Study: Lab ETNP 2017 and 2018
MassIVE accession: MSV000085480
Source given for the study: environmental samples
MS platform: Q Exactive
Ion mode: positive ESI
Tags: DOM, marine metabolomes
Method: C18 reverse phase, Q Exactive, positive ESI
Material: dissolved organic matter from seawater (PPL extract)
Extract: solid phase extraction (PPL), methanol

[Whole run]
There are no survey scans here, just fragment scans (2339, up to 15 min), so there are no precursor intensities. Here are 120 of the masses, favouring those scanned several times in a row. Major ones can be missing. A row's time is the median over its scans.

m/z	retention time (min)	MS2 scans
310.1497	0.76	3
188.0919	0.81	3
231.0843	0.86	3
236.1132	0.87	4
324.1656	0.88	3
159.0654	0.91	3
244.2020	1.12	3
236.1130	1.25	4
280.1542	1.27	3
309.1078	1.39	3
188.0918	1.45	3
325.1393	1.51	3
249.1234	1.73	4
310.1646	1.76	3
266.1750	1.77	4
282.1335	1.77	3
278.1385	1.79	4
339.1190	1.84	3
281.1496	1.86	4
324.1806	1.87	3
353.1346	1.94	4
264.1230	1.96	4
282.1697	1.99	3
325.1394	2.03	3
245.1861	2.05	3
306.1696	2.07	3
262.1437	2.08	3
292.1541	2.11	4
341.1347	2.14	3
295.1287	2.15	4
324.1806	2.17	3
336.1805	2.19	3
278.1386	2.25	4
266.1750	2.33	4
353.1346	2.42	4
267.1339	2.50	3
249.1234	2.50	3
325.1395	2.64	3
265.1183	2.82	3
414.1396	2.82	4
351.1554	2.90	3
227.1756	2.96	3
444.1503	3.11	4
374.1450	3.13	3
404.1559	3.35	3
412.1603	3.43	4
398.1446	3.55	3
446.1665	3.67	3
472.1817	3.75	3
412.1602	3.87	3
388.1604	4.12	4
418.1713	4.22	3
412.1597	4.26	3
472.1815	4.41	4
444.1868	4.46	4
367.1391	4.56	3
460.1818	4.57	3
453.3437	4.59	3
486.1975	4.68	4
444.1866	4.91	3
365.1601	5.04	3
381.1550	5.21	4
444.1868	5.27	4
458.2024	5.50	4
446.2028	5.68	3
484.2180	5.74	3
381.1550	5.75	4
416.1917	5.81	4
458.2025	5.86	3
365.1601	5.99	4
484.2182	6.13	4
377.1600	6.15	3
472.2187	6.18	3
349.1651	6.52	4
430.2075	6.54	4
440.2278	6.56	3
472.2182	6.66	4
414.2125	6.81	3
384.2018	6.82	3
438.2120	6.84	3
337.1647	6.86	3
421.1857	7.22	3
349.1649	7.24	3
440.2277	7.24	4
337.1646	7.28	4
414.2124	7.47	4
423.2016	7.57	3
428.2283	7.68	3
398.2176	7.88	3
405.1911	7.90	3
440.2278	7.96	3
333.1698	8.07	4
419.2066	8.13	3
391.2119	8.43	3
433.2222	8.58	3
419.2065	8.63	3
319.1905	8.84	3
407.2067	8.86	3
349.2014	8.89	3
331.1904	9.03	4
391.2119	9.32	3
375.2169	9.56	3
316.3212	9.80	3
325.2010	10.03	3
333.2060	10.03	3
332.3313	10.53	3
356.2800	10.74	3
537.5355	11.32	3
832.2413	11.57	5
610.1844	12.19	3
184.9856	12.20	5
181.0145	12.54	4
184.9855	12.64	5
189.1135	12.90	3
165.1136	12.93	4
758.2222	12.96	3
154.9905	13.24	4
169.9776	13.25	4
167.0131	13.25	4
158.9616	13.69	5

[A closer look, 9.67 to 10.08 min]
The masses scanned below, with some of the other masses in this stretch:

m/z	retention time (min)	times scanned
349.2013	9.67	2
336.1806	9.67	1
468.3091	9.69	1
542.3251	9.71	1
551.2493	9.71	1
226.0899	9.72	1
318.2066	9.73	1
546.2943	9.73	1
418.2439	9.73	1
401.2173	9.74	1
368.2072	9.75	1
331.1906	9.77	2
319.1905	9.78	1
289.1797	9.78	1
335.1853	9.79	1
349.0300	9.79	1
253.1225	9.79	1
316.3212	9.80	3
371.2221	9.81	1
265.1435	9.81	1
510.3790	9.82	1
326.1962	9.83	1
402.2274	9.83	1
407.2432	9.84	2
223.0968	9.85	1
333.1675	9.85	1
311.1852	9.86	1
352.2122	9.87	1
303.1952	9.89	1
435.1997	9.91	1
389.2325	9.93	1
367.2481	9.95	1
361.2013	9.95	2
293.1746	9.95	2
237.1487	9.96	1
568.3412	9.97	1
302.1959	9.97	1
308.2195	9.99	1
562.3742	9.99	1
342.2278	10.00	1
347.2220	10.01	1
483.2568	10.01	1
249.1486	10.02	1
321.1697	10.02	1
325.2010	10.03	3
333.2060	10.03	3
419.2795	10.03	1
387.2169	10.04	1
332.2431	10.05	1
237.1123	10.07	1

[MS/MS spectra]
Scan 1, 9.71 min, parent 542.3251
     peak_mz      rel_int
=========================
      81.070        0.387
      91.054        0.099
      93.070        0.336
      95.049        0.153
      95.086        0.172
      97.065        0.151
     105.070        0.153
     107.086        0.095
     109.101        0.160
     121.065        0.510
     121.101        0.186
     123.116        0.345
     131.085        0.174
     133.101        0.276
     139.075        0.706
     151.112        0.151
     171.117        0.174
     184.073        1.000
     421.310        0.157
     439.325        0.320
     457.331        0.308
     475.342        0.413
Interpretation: C28H49NO7P+; most likely C28H48NO7P as [M+H]+. No structure assigned. Confidence 0.78.
Annotated peaks:
  m/z 184.073 C5H15NO4P+
  m/z 171.117 C13H15+
  m/z 151.112 C10H15O+
  m/z 139.075 C8H11O2+
  m/z 133.101 C10H13+
  m/z 131.085 C10H11+
  m/z 123.116 C9H15+
  m/z 121.101 C9H13+
  m/z 121.065 C8H9O+
  m/z 109.101 C8H13+
  m/z 107.086 C8H11+
  m/z 105.070 C8H9+
  m/z 97.065 C6H9O+
  m/z 95.086 C7H11+
  m/z 95.049 C6H7O+
  m/z 93.070 C7H9+
  m/z 91.054 C7H7+
  m/z 81.070 C6H9+

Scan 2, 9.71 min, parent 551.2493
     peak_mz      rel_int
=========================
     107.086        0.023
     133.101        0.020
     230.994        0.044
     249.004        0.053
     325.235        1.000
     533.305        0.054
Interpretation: Tentatively the lipid SQMG 14:0 (C23H44O11S, [M+Na]+). This scan alone may not settle the call. Confidence 0.65.
Annotated peaks:
  m/z 325.235 C17H34NaO4+

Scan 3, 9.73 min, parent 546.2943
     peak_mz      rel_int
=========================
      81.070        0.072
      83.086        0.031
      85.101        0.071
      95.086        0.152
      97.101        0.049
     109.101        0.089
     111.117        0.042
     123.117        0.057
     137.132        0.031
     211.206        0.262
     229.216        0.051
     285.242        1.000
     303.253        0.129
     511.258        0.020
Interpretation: Appears at about the same time as scan 2, and the two masses fit one molecule, C23H44O11S, as [M+Na]+ there and [M+NH4]+ here. Tentatively the lipid SQMG 14:0 (C23H44O11S, [M+NH4]+). Confidence 0.67.
Annotated peaks:
  m/z 303.253 C17H35O4+
  m/z 285.242 C17H33O3+
  m/z 229.216 C14H29O2+
  m/z 211.206 C14H27O+
  m/z 123.117 C9H15+
  m/z 111.117 C8H15+
  m/z 109.101 C8H13+
  m/z 97.101 C7H13+
  m/z 95.086 C7H11+
  m/z 85.101 C6H13+
  m/z 81.070 C6H9+

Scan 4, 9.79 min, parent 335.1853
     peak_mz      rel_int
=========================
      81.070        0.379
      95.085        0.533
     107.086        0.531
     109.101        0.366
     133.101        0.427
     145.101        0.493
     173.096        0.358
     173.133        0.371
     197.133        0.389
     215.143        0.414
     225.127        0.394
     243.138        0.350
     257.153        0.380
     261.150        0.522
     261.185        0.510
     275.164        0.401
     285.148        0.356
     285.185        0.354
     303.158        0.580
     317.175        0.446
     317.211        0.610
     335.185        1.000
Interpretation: C19H27O5+; most likely C19H26O5 as [M+H]+. No structure assigned. Confidence 0.77.
Annotated peaks:
  m/z 335.185 precursor
  m/z 317.175 C19H25O4+ loss of H2O
  m/z 303.158 C18H23O4+ loss of CH4O
  m/z 285.148 C18H21O3+
  m/z 275.164 C17H23O3+ loss of C2H4O2
  m/z 261.185 C17H25O2+ loss of C2H2O3
  m/z 261.150 C16H21O3+ loss of C3H6O2
  m/z 257.153 C17H21O2+ loss of C2H6O3
  m/z 243.138 C16H19O2+ loss of C3H8O3
  m/z 225.127 C16H17O+
  m/z 215.143 C15H19O+
  m/z 197.133 C15H17+
  m/z 173.133 C13H17+
  m/z 173.096 C12H13O+
  m/z 145.101 C11H13+
  m/z 133.101 C10H13+
  m/z 109.101 C8H13+
  m/z 107.086 C8H11+
  m/z 95.085 C7H11+
  m/z 81.070 C6H9+

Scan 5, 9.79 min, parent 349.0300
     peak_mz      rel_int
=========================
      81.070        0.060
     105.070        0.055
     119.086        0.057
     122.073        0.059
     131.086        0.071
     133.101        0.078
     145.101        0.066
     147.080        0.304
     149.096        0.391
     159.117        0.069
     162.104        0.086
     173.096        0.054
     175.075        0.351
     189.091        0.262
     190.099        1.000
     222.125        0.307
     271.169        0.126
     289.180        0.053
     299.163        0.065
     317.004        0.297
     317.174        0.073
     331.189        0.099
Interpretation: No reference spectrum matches. Tentative formulas, best first: C14H14BrN4O2+, score 0.29. Mass differences fit CH4O to 317.004. By mass alone: 145.101 C11H13+, 133.101 C10H13+, 131.086 C10H11+, 119.086 C9H11+, 105.070 C8H9+, 81.070 C6H9+.

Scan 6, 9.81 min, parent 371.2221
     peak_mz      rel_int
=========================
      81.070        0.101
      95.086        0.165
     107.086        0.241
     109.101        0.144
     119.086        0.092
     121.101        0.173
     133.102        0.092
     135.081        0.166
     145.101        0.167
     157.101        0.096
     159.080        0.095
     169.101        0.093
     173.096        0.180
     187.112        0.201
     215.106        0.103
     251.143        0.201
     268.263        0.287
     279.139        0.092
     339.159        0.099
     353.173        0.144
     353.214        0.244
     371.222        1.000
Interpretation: Ion formula C23H31O4+; adduct and structure open. Confidence 1.00.
Annotated peaks:
  m/z 371.222 precursor
  m/z 251.143 C18H19O+
  m/z 215.106 C14H15O2+
  m/z 187.112 C13H15O+
  m/z 173.096 C12H13O+
  m/z 169.101 C13H13+
  m/z 159.080 C11H11O+
  m/z 157.101 C12H13+
  m/z 145.101 C11H13+
  m/z 135.081 C9H11O+
  m/z 133.102 C10H13+
  m/z 121.101 C9H13+
  m/z 119.086 C9H11+
  m/z 109.101 C8H13+
  m/z 107.086 C8H11+
  m/z 95.086 C7H11+
  m/z 81.070 C6H9+

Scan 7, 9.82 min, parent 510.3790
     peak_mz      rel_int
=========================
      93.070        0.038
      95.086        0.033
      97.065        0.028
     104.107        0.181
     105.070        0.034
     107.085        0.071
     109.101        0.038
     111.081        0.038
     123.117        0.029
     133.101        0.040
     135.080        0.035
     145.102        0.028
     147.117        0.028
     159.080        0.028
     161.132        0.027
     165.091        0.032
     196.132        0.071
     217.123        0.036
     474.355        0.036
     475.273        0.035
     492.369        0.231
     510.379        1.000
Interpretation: Ion formula probably C29H52NO6+. This scan alone may not settle the call. Confidence 0.87.
Annotated peaks:
  m/z 510.379 precursor
  m/z 492.369 C29H50NO5+ loss of H2O
  m/z 217.123 C14H17O2+
  m/z 165.091 C10H13O2+
  m/z 161.132 C12H17+
  m/z 159.080 C11H11O+
  m/z 147.117 C11H15+
  m/z 145.102 C11H13+
  m/z 135.080 C9H11O+
  m/z 133.101 C10H13+
  m/z 123.117 C9H15+
  m/z 111.081 C7H11O+
  m/z 109.101 C8H13+
  m/z 107.085 C8H11+
  m/z 105.070 C8H9+
  m/z 104.107 C5H14NO+
  m/z 97.065 C6H9O+
  m/z 95.086 C7H11+
  m/z 93.070 C7H9+

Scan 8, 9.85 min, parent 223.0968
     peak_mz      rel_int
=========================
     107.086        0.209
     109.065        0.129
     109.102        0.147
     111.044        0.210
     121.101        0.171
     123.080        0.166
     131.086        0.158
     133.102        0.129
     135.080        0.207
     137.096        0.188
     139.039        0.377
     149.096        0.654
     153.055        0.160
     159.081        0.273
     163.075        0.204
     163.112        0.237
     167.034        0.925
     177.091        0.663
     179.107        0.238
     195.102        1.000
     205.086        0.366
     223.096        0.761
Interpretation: Ion formula C12H15O4+; adduct and structure open. Confidence 1.00.
Annotated peaks:
  m/z 223.096 precursor
  m/z 205.086 C12H13O3+ loss of H2O
  m/z 195.102 C11H15O3+ loss of CO
  m/z 179.107 C11H15O2+ loss of CO2
  m/z 177.091 C11H13O2+ loss of CH2O2
  m/z 167.034 C8H7O4+ loss of C4H8
  m/z 163.075 C10H11O2+ loss of C2H4O2
  m/z 159.081 C11H11O+ loss of CH2O2 + H2O
  m/z 153.055 C8H9O3+ loss of C4H6O
  m/z 149.096 C10H13O+ loss of C2H2O3
  m/z 139.039 C7H7O3+ loss of C5H8O
  m/z 137.096 C9H13O+ loss of C3H2O3
  m/z 135.080 C9H11O+ loss of C3H4O3
  m/z 133.102 C10H13+ loss of C2H2O4
  m/z 131.086 C10H11+ loss of C2H4O4
  m/z 123.080 C8H11O+
  m/z 121.101 C9H13+
  m/z 111.044 C6H7O2+
  m/z 109.102 C8H13+
  m/z 109.065 C7H9O+
  m/z 107.086 C8H11+

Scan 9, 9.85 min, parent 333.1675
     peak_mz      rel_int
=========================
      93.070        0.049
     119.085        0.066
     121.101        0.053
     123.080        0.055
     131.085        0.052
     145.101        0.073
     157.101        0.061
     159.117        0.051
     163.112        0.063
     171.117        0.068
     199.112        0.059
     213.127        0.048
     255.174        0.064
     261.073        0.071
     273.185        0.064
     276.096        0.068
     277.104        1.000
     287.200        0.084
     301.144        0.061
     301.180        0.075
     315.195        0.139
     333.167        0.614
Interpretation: C17H26NaO5+; most likely C17H26O5 as [M+Na]+. No structure assigned. Another ion of the same compound would help confirm this. Confidence 0.78.
Annotated peaks:
  m/z 333.167 precursor
  m/z 277.104 C13H18NaO5+ loss of C4H8
  m/z 261.073 C12H14NaO5+ loss of C5H12
  m/z 213.127 C15H17O+
  m/z 199.112 C14H15O+
  m/z 171.117 C13H15+
  m/z 163.112 C11H15O+
  m/z 159.117 C12H15+
  m/z 157.101 C12H13+
  m/z 145.101 C11H13+
  m/z 131.085 C10H11+
  m/z 123.080 C8H11O+
  m/z 121.101 C9H13+
  m/z 119.085 C9H11+
  m/z 93.070 C7H9+

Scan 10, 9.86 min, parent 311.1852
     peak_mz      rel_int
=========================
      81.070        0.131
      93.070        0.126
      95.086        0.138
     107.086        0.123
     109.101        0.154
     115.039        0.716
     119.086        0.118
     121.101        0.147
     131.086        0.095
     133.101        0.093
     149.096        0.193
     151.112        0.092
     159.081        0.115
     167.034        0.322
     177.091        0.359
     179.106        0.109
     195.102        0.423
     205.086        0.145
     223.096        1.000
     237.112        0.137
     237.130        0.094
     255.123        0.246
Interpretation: Appears at about the same time as scan 9, and together they fit one molecule, C17H26O5, as [M+Na]+ there and [M+H]+ here. The ion is then C17H27O5+.
Annotated peaks:
  m/z 255.123 C13H19O5+ loss of C4H8
  m/z 237.112 C13H17O4+ loss of C4H10O
  m/z 223.096 C12H15O4+ loss of C5H12O
  m/z 195.102 C11H15O3+
  m/z 179.106 C11H15O2+
  m/z 177.091 C11H13O2+
  m/z 167.034 C8H7O4+
  m/z 159.081 C11H11O+
  m/z 151.112 C10H15O+
  m/z 149.096 C10H13O+
  m/z 133.101 C10H13+
  m/z 131.086 C10H11+
  m/z 121.101 C9H13+
  m/z 119.086 C9H11+
  m/z 115.039 C5H7O3+
  m/z 109.101 C8H13+
  m/z 107.086 C8H11+
  m/z 95.086 C7H11+
  m/z 93.070 C7H9+
  m/z 81.070 C6H9+

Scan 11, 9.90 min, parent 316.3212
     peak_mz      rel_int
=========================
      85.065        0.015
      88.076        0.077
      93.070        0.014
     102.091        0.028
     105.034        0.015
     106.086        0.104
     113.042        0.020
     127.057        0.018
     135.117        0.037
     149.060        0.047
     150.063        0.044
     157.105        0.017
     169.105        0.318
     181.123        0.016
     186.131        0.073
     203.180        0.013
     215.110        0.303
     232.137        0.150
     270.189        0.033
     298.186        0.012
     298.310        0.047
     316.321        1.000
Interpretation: Ion formula C19H42NO2+; adduct and structure open.

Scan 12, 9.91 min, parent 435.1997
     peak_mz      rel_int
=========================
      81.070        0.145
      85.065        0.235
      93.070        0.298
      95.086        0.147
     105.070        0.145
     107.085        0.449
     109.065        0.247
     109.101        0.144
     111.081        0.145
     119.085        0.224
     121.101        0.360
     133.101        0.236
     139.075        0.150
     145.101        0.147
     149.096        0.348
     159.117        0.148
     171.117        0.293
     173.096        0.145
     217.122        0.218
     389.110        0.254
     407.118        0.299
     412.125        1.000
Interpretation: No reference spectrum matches. No confident formula. By mass alone: 171.117 C13H15+, 159.117 C12H15+, 145.101 C11H13+, 133.101 C10H13+, 121.101 C9H13+, 119.085 C9H11+, 111.081 C7H11O+, 109.101 C8H13+, 109.065 C7H9O+, 107.085 C8H11+, 105.070 C8H9+, 95.086 C7H11+, 93.070 C7H9+, 85.065 C5H9O+, 81.070 C6H9+.

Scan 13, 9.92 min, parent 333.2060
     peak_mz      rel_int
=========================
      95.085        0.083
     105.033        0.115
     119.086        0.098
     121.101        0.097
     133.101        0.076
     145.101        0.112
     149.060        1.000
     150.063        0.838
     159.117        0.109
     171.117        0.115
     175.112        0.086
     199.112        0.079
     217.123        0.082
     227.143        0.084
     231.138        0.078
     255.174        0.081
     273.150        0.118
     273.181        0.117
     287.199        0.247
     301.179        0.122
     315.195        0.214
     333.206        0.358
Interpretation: C20H29O4+; most likely C20H28O4 as [M+H]+. No structure assigned. Confidence 0.84.
Annotated peaks:
  m/z 333.206 precursor
  m/z 315.195 C20H27O3+ loss of H2O
  m/z 301.179 C19H25O3+ loss of CH4O
  m/z 287.199 C19H27O2+ loss of CH2O2
  m/z 255.174 C18H23O+ loss of C2H6O3
  m/z 231.138 C15H19O2+
  m/z 227.143 C16H19O+
  m/z 217.123 C14H17O2+
  m/z 199.112 C14H15O+
  m/z 175.112 C12H15O+
  m/z 171.117 C13H15+
  m/z 159.117 C12H15+
  m/z 149.060 C9H9O2+
  m/z 145.101 C11H13+
  m/z 133.101 C10H13+
  m/z 121.101 C9H13+
  m/z 119.086 C9H11+
  m/z 105.033 C7H5O+
  m/z 95.085 C7H11+

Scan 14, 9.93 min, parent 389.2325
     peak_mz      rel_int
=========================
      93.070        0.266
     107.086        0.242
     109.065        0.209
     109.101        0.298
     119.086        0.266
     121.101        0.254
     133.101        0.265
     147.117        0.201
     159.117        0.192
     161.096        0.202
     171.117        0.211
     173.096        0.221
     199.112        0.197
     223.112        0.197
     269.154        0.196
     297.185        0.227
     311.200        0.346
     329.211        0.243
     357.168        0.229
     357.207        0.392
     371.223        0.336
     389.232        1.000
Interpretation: Ion formula C23H33O5+; adduct and structure open. Confidence 1.00.
Annotated peaks:
  m/z 389.232 precursor
  m/z 371.223 C23H31O4+ loss of H2O
  m/z 357.207 C22H29O4+ loss of CH4O
  m/z 329.211 C21H29O3+ loss of C2H4O2
  m/z 311.200 C21H27O2+ loss of C2H6O3
  m/z 297.185 C20H25O2+ loss of C3H8O3
  m/z 269.154 C18H21O2+
  m/z 199.112 C14H15O+
  m/z 173.096 C12H13O+
  m/z 171.117 C13H15+
  m/z 161.096 C11H13O+
  m/z 159.117 C12H15+
  m/z 147.117 C11H15+
  m/z 133.101 C10H13+
  m/z 121.101 C9H13+
  m/z 119.086 C9H11+
  m/z 109.101 C8H13+
  m/z 109.065 C7H9O+
  m/z 107.086 C8H11+
  m/z 93.070 C7H9+

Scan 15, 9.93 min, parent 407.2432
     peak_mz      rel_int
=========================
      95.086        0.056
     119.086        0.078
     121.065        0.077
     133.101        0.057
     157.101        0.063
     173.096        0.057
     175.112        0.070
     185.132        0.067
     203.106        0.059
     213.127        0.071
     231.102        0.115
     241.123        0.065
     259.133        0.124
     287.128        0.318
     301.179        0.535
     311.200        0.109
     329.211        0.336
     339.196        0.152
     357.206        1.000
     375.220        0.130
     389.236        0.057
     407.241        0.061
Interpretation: C23H35O6+; most likely C23H34O6 as [M+H]+. No structure assigned. Confidence 0.90.
Annotated peaks:
  m/z 407.241 precursor
  m/z 357.206 C22H29O4+
  m/z 339.196 C22H27O3+
  m/z 329.211 C21H29O3+ loss of C2H6O3
  m/z 311.200 C21H27O2+
  m/z 301.179 C19H25O3+
  m/z 259.133 C16H19O3+
  m/z 231.102 C14H15O3+
  m/z 213.127 C15H17O+
  m/z 203.106 C13H15O2+
  m/z 185.132 C14H17+
  m/z 175.112 C12H15O+
  m/z 173.096 C12H13O+
  m/z 157.101 C12H13+
  m/z 133.101 C10H13+
  m/z 121.065 C8H9O+
  m/z 119.086 C9H11+
  m/z 95.086 C7H11+

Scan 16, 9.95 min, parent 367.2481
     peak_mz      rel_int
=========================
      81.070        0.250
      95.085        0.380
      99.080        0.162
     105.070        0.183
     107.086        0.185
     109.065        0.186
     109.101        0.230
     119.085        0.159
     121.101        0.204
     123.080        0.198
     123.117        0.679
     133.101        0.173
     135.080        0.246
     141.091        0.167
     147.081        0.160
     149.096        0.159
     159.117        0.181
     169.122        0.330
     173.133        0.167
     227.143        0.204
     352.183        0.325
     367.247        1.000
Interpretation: C21H35O5+; most likely C21H34O5 as [M+H]+. No structure assigned. Confidence 0.83.
Annotated peaks:
  m/z 367.247 precursor
  m/z 173.133 C13H17+
  m/z 169.122 C10H17O2+
  m/z 159.117 C12H15+
  m/z 149.096 C10H13O+
  m/z 147.081 C10H11O+
  m/z 141.091 C8H13O2+
  m/z 135.080 C9H11O+
  m/z 133.101 C10H13+
  m/z 123.117 C9H15+
  m/z 123.080 C8H11O+
  m/z 121.101 C9H13+
  m/z 119.085 C9H11+
  m/z 109.101 C8H13+
  m/z 109.065 C7H9O+
  m/z 107.086 C8H11+
  m/z 105.070 C8H9+
  m/z 99.080 C6H11O+
  m/z 95.085 C7H11+
  m/z 81.070 C6H9+

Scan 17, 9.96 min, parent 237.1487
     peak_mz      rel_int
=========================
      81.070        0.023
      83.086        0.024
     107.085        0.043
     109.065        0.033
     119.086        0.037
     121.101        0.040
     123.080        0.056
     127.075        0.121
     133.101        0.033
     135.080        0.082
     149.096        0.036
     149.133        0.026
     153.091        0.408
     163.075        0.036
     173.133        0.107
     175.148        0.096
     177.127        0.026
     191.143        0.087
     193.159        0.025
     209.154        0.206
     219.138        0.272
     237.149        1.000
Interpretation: C14H21O3+; most likely C14H20O3 as [M+H]+. No structure assigned. Confidence 0.71.
Annotated peaks:
  m/z 237.149 precursor
  m/z 219.138 C14H19O2+ loss of H2O
  m/z 209.154 C13H21O2+ loss of CO
  m/z 193.159 C13H21O+ loss of CO2
  m/z 191.143 C13H19O+ loss of CH2O2
  m/z 177.127 C12H17O+ loss of C2H4O2
  m/z 175.148 C13H19+ loss of CH2O3
  m/z 173.133 C13H17+ loss of CH2O2 + H2O
  m/z 163.075 C10H11O2+ loss of C4H10O
  m/z 153.091 C9H13O2+ loss of C5H8O
  m/z 149.133 C11H17+ loss of C3H4O3
  m/z 149.096 C10H13O+ loss of C4H8O2
  m/z 135.080 C9H11O+
  m/z 133.101 C10H13+
  m/z 127.075 C7H11O2+
  m/z 123.080 C8H11O+
  m/z 121.101 C9H13+
  m/z 119.086 C9H11+
  m/z 109.065 C7H9O+
  m/z 107.085 C8H11+
  m/z 83.086 C6H11+
  m/z 81.070 C6H9+

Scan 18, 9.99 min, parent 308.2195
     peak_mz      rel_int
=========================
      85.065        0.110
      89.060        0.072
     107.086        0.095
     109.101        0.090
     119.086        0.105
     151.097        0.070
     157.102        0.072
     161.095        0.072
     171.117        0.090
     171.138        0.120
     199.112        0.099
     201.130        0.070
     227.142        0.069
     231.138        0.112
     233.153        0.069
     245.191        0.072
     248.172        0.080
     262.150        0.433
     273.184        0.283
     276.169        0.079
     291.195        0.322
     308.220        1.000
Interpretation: Ion formula C16H31NNaO3+; adduct and structure open. Another ion of the same compound would help confirm this.

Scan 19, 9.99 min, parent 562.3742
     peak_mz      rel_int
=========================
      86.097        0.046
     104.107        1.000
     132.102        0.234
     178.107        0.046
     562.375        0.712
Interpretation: Tentatively LDGCC 22:6, CCC=CCC=CCC=CCC=CCC=CCC=CCCC(=O)OCC(O)COC(OCC[N+](C)(C)C)C(=O)[O-] or a related isomer (C32H51NO7, [M+H]+). Confidence 0.66. Likely class: Glycerolipids.
Annotated peaks:
  m/z 562.375 precursor
  m/z 178.107 C7H16NO4+
  m/z 132.102 C6H14NO2+
  m/z 104.107 C5H14NO+
  m/z 86.097 C5H12N+

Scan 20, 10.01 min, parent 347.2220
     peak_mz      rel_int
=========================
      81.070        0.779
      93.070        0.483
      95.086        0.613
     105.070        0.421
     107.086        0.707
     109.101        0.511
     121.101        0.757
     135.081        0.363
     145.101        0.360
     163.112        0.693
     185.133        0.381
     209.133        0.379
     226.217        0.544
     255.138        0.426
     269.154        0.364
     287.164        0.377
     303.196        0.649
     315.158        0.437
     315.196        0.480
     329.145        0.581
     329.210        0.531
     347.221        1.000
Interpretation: C21H31O4+; most likely C21H30O4 as [M+H]+. No structure assigned. Confidence 0.80.
Annotated peaks:
  m/z 347.221 precursor
  m/z 329.210 C21H29O3+ loss of H2O
  m/z 315.196 C20H27O3+ loss of CH4O
  m/z 303.196 C19H27O3+ loss of C2H4O
  m/z 287.164 C18H23O3+ loss of C3H8O
  m/z 269.154 C18H21O2+
  m/z 185.133 C14H17+
  m/z 163.112 C11H15O+
  m/z 145.101 C11H13+
  m/z 135.081 C9H11O+
  m/z 121.101 C9H13+
  m/z 109.101 C8H13+
  m/z 107.086 C8H11+
  m/z 105.070 C8H9+
  m/z 95.086 C7H11+
  m/z 93.070 C7H9+
  m/z 81.070 C6H9+

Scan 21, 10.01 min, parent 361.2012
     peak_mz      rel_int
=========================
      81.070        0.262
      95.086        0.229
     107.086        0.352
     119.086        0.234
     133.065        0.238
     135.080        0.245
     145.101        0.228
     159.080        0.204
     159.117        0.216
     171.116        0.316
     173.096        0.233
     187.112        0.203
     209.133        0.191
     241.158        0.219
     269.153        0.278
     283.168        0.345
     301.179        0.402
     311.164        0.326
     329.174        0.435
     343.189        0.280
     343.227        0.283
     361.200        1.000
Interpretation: Ion formula C21H29O5+; adduct and structure open. Confidence 1.00.
Annotated peaks:
  m/z 361.200 precursor
  m/z 343.189 C21H27O4+ loss of H2O
  m/z 329.174 C20H25O4+ loss of CH4O
  m/z 311.164 C20H23O3+
  m/z 301.179 C19H25O3+ loss of C2H4O2
  m/z 283.168 C19H23O2+ loss of C2H6O3
  m/z 269.153 C18H21O2+ loss of C3H8O3
  m/z 241.158 C17H21O+
  m/z 209.133 C16H17+
  m/z 187.112 C13H15O+
  m/z 173.096 C12H13O+
  m/z 171.116 C13H15+
  m/z 159.117 C12H15+
  m/z 159.080 C11H11O+
  m/z 145.101 C11H13+
  m/z 135.080 C9H11O+
  m/z 133.065 C9H9O+
  m/z 119.086 C9H11+
  m/z 107.086 C8H11+
  m/z 95.086 C7H11+
  m/z 81.070 C6H9+

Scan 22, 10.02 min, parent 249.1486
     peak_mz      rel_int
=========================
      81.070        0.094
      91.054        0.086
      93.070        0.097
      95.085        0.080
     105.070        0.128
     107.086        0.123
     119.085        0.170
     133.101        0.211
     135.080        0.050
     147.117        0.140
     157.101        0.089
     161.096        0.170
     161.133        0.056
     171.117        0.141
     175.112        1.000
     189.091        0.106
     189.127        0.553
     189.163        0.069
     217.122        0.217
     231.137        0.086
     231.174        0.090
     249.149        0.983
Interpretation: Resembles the [M+H-H2O]+ spectrum of Walleminone (C=C1CC(O)C(O)C(C)C(=O)CC2C1CC2(C)C, m/z 235.1693); the precursor differs by +O -H2. That gives C15H21O3+. Probably CH2 oxidized to a carbonyl; the site is not known. Treat the relationship as a lead only.
Annotated peaks:
  m/z 249.149 precursor
  m/z 231.137 C15H19O2+ loss of H2O
  m/z 189.127 C13H17O+ loss of C2H4O2
  m/z 189.091 C12H13O2+ loss of C3H8O
  m/z 175.112 C12H15O+ loss of C3H6O2
  m/z 171.117 C13H15+ loss of C2H6O3
  m/z 161.133 C12H17+ loss of C3H4O3
  m/z 161.096 C11H13O+ loss of C4H8O2
  m/z 157.101 C12H13+ loss of C3H8O3
  m/z 147.117 C11H15+
  m/z 135.080 C9H11O+
  m/z 133.101 C10H13+
  m/z 119.085 C9H11+
  m/z 107.086 C8H11+
  m/z 105.070 C8H9+
  m/z 95.085 C7H11+
  m/z 93.070 C7H9+
  m/z 91.054 C7H7+
  m/z 81.070 C6H9+

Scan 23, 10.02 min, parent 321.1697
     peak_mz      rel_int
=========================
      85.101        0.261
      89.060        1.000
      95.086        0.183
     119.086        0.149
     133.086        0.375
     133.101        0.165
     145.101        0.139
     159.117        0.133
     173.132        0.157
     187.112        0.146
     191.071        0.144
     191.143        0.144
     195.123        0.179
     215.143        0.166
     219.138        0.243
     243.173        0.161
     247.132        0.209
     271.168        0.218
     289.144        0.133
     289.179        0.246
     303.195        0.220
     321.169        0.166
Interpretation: C18H25O5+; most likely C18H24O5 as [M+H]+. No structure assigned. Confidence 0.93.
Annotated peaks:
  m/z 321.169 precursor
  m/z 289.144 C17H21O4+ loss of CH4O
  m/z 247.132 C15H19O3+ loss of C3H6O2
  m/z 243.173 C17H23O+ loss of CH2O4
  m/z 219.138 C14H19O2+
  m/z 215.143 C15H19O+
  m/z 195.123 C8H19O5+
  m/z 191.143 C13H19O+
  m/z 191.071 C11H11O3+
  m/z 187.112 C13H15O+
  m/z 173.132 C13H17+
  m/z 159.117 C12H15+
  m/z 145.101 C11H13+
  m/z 133.101 C10H13+
  m/z 119.086 C9H11+
  m/z 95.086 C7H11+
  m/z 85.101 C6H13+

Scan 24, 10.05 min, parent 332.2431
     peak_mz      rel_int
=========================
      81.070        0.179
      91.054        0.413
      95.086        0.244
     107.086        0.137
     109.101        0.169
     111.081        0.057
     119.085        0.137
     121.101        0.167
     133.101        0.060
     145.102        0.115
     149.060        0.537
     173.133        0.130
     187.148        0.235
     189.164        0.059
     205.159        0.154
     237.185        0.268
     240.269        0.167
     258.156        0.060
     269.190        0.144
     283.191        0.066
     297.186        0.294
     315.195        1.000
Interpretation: C17H34NO5+; most likely C17H30O5 as [M+NH4]+. No structure assigned. This scan alone may not settle the call. Confidence 0.87.
Annotated peaks:
  m/z 283.191 C16H27O4+
  m/z 237.185 C15H25O2+
  m/z 205.159 C14H21O+
  m/z 189.164 C14H21+
  m/z 187.148 C14H19+
  m/z 173.133 C13H17+
  m/z 149.060 C9H9O2+
  m/z 145.102 C11H13+
  m/z 133.101 C10H13+
  m/z 121.101 C9H13+
  m/z 119.085 C9H11+
  m/z 111.081 C7H11O+
  m/z 109.101 C8H13+
  m/z 107.086 C8H11+
  m/z 95.086 C7H11+
  m/z 91.054 C7H7+
  m/z 81.070 C6H9+

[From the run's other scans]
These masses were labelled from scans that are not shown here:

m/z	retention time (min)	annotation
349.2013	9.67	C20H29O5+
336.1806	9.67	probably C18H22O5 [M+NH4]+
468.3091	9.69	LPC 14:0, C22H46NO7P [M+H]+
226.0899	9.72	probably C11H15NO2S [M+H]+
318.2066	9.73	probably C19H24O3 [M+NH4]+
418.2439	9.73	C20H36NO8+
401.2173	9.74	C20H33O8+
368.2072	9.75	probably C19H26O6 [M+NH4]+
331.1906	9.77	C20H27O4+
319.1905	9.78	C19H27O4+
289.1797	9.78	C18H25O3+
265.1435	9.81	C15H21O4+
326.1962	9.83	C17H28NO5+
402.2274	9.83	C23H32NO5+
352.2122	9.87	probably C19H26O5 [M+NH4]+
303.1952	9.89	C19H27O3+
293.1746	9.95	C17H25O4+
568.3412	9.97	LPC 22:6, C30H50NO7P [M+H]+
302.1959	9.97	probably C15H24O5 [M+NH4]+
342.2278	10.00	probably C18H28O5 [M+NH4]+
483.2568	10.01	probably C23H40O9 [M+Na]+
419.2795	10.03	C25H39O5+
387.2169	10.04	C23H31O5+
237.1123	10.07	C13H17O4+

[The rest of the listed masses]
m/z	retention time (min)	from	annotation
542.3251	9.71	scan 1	probably C28H48NO7P [M+H]+
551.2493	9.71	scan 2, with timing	probably [M+Na]+ of the molecule that gives 546.2943 (tentatively SQMG 14:0)
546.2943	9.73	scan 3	tentatively SQMG 14:0, C23H44O11S [M+NH4]+
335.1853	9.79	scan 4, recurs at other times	probably C19H26O5 [M+H]+ (perhaps background, or a peak's tail)
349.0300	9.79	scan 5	unknown
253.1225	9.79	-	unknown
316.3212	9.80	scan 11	probably C19H42NO2+
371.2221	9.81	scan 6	C23H31O4+
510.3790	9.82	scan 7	tentatively C29H52NO6+
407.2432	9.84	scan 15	probably C23H34O6 [M+H]+
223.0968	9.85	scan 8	C12H15O4+
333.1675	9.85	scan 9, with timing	probably [M+Na]+ of the molecule that gives 311.1852 (C17H26O5)
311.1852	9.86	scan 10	probably C17H26O5 [M+H]+
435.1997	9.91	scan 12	unknown
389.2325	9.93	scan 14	C23H33O5+
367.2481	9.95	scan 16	probably C21H34O5 [M+H]+
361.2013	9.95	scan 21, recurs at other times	C21H29O5+ (perhaps background, or a peak's tail)
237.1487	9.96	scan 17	probably C14H20O3 [M+H]+
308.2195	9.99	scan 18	probably C16H31NNaO3+
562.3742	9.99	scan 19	tentatively LDGCC 22:6 or an isomer, C32H51NO7 [M+H]+
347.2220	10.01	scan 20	probably C21H30O4 [M+H]+
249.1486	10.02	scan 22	C15H21O3+
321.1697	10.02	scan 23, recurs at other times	probably C18H24O5 [M+H]+ (perhaps background, or a peak's tail)
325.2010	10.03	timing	probably [M+H]+ of the molecule that gives 342.2278 (C18H28O5)
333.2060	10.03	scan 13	probably C20H28O4 [M+H]+
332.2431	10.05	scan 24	probably C17H30O5 [M+NH4]+

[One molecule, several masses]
- At 9.73 min, 2 masses probably come from one molecule, tentatively SQMG 14:0 (C23H44O11S): 546.2943 [M+NH4]+ and 551.2493 [M+Na]+.
- At 9.86 min, 2 masses probably come from one molecule, C17H26O5: 311.1852 [M+H]+ and 333.1675 [M+Na]+.
- At 10.00 min, 2 masses probably come from one molecule, C18H28O5: 342.2278 [M+NH4]+ and 325.2010 [M+H]+.